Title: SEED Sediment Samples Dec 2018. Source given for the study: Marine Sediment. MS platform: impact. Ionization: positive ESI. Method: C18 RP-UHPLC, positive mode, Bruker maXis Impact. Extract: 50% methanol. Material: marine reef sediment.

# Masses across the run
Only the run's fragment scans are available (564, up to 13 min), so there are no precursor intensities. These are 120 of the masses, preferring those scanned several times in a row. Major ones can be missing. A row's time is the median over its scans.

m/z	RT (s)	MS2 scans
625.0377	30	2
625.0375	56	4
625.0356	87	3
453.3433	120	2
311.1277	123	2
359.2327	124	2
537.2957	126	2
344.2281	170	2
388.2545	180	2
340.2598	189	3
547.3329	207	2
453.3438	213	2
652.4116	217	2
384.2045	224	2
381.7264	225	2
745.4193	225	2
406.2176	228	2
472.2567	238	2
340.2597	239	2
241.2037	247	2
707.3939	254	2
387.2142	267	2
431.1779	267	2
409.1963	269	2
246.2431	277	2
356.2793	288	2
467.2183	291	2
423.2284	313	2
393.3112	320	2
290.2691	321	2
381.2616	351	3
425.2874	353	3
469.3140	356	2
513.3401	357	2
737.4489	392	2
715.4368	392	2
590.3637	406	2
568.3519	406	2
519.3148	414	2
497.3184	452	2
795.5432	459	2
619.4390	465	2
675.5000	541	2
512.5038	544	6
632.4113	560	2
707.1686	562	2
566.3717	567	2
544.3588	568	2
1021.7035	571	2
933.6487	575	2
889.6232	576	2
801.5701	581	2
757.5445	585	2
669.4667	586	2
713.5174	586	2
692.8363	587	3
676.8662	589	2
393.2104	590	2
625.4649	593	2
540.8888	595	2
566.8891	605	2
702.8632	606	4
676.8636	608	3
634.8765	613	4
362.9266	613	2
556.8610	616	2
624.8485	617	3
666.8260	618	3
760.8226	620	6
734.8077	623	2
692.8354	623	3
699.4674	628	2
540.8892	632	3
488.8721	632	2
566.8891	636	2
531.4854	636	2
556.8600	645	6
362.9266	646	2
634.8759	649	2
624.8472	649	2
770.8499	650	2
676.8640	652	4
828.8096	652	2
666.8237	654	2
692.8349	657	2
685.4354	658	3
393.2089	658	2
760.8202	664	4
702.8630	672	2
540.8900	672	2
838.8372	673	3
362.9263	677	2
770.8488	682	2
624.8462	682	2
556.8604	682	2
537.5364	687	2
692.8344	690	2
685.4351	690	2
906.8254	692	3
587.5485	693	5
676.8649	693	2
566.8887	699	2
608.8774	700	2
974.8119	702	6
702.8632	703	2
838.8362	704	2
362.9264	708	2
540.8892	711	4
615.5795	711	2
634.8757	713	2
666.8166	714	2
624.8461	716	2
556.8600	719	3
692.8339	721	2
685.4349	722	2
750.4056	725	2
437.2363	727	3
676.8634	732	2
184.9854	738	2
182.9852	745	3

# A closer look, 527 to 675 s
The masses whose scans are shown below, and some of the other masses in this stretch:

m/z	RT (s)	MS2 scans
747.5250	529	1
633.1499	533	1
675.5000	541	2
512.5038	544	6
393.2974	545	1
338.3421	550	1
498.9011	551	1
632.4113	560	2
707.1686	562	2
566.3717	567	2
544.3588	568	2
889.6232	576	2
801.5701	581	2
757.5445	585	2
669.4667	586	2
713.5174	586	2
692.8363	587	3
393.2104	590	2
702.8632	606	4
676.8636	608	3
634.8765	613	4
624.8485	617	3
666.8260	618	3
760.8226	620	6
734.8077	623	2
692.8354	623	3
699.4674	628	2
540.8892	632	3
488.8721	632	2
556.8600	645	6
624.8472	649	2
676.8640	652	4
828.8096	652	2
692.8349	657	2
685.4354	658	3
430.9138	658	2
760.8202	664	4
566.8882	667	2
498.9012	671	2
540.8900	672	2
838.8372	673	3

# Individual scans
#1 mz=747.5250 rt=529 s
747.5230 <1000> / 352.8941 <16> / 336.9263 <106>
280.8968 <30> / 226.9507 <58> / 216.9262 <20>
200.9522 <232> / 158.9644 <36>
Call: Best ion formula, uncertain: C38H76NaO12+. This scan alone may not settle the call.

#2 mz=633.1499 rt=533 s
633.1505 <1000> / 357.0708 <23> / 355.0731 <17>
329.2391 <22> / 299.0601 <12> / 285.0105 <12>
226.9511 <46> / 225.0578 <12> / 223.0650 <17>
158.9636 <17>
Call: Best ion formula, uncertain: C33H31Cl2N4O3S+. This scan alone may not settle the call. Estimated probability 0.69.
Chance of each structure for C33H30Cl2N4O3S [M+H]+: Cc1cc(C)c(C2C(C#N)=C(N)N(c3ccc(Cl)c([N+](=O)[O-])c3)C3=C2C(=O)CC(C)(C)C3)cc1CSc1ccc(Cl)cc1 (0.08) | Cc1cc(CSc2ccc(Cl)cc2)c(C)c(C2C(C#N)=C(N)N(c3cc([N+](=O)[O-])ccc3Cl)C3=C2C(=O)CC(C)(C)C3)c1 (0.04) | Cc1cc(C)c(C2C(C#N)=C(N)N(c3cc([N+](=O)[O-])ccc3Cl)C3=C2C(=O)CC(C)(C)C3)cc1CSc1ccc(Cl)cc1 (0.04) | Cc1cc(C)c(C2C(C#N)=C(N)N(c3ccc(Cl)cc3[N+](=O)[O-])C3=C2C(=O)CC(C)(C)C3)cc1CSc1ccc(Cl)cc1 (0.03) | Cc1cc(CSc2ccc(Cl)cc2)c(C)c(C2C(C#N)=C(N)N(c3ccc(Cl)c([N+](=O)[O-])c3)C3=C2C(=O)CC(C)(C)C3)c1 (0.03) | something else (0.78)

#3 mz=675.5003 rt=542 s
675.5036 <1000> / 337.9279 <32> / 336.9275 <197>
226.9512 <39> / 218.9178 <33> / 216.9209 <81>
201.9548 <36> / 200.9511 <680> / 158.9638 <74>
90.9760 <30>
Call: Reads as inorganic or metal-containing ion. Estimated probability 0.80.

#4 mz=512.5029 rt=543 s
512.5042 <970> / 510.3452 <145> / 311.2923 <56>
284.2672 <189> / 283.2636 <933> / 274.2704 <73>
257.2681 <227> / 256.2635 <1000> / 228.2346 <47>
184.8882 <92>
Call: Ion formula C32H66NO3+; adduct and structure open. This scan alone may not settle the call. Estimated probability 0.96.

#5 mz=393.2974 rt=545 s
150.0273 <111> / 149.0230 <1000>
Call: C22H42NaO4+; most likely C22H42O4 as [M+Na]+. No structure assigned.

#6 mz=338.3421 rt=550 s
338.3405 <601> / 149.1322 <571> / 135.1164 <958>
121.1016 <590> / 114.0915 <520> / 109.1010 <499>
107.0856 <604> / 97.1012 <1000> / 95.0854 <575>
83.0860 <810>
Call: Peaks explained: 135.1164 C10H15+, 97.1012 C7H13+. C22H44NO+; most likely C22H43NO as [M+H]+. No structure assigned. Estimated probability 0.96. Likely class: Fatty Acyls.

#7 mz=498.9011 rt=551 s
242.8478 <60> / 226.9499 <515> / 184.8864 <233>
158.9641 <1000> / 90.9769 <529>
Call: Reads as salt cluster ion. Estimated probability 0.80.

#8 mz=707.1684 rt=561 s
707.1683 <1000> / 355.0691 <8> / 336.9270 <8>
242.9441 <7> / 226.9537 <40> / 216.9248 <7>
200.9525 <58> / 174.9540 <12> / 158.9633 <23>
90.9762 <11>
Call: Reads as siloxane background ion. This scan alone may not settle the call. Estimated probability 0.93.

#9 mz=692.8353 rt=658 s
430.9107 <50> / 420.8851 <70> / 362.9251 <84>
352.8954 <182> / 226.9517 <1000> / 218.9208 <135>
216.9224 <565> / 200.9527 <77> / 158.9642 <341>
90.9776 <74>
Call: Reads as inorganic or metal-containing ion. Estimated probability 0.80.

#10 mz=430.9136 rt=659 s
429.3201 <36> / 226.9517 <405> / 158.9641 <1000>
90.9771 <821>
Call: Reads as salt cluster ion. Estimated probability 0.84.

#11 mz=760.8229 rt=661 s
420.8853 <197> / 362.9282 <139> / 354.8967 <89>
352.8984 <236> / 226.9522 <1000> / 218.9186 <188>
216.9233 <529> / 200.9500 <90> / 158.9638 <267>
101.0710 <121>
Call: Probably not a sample metabolite as such: salt cluster ion, C10H10O20ClNa12+. Estimated probability 0.61.

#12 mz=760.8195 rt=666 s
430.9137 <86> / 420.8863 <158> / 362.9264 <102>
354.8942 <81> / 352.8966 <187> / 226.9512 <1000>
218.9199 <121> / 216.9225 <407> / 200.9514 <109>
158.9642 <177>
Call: Probably not a sample metabolite as such: salt cluster ion, C10H10O20ClNa12+. This scan alone may not settle the call. Estimated probability 0.67.

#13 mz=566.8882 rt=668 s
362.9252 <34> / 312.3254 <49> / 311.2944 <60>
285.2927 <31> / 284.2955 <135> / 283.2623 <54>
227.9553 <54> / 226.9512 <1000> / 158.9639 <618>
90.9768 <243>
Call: Reads as salt cluster ion. Estimated probability 0.80.

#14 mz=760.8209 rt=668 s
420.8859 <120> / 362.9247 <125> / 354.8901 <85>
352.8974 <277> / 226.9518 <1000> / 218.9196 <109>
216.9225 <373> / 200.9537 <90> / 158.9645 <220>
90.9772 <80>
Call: Probably not a sample metabolite as such: salt cluster ion, C10H10O20ClNa12+. Estimated probability 0.61.

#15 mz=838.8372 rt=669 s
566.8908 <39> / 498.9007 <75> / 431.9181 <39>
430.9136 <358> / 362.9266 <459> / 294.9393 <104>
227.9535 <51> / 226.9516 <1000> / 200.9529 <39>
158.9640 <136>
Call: Reads as salt cluster ion. Estimated probability 0.89.

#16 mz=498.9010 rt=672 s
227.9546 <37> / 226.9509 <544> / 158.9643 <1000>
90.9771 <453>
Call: Reads as salt cluster ion. Estimated probability 0.96.

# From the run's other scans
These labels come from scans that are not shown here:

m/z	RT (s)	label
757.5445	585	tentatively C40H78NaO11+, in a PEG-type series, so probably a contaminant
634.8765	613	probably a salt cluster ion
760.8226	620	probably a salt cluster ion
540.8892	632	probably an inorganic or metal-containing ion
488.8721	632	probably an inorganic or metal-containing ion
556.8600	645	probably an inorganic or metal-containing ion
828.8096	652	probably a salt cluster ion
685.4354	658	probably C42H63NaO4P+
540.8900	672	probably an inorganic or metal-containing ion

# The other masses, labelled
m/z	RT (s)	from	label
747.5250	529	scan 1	tentatively C38H76NaO12+
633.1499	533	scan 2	tentatively C33H31Cl2N4O3S+
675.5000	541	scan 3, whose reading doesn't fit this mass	unknown
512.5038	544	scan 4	probably C32H66NO3+
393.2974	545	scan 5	probably C22H42O4 [M+Na]+
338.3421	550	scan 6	probably C22H43NO [M+H]+
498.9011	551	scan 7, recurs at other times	probably a salt cluster ion (perhaps background, or a peak's tail)
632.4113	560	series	likely an ethoxylated polymer, one of a series 44.026 Da apart in neutral mass
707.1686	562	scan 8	probably a siloxane background ion
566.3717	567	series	likely an ethoxylated polymer, one of a series 44.026 Da apart in neutral mass
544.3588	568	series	likely an ethoxylated polymer, one of a series 44.026 Da apart in neutral mass
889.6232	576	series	likely an ethoxylated polymer, one of a series 44.026 Da apart in neutral mass
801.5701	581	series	likely an ethoxylated polymer, one of a series 44.026 Da apart in neutral mass
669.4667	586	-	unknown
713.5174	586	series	likely an ethoxylated polymer, one of a series 44.026 Da apart in neutral mass
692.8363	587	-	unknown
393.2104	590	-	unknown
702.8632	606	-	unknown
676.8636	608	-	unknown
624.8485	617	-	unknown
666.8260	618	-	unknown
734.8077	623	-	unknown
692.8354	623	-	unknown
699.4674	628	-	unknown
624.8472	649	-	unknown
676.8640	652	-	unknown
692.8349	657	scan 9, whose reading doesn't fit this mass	unknown
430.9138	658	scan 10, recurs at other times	probably a salt cluster ion (perhaps background, or a peak's tail)
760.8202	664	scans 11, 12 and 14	probably a salt cluster ion
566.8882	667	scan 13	probably a salt cluster ion
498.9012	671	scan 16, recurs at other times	probably a salt cluster ion (perhaps background, or a peak's tail)
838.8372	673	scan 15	probably a salt cluster ion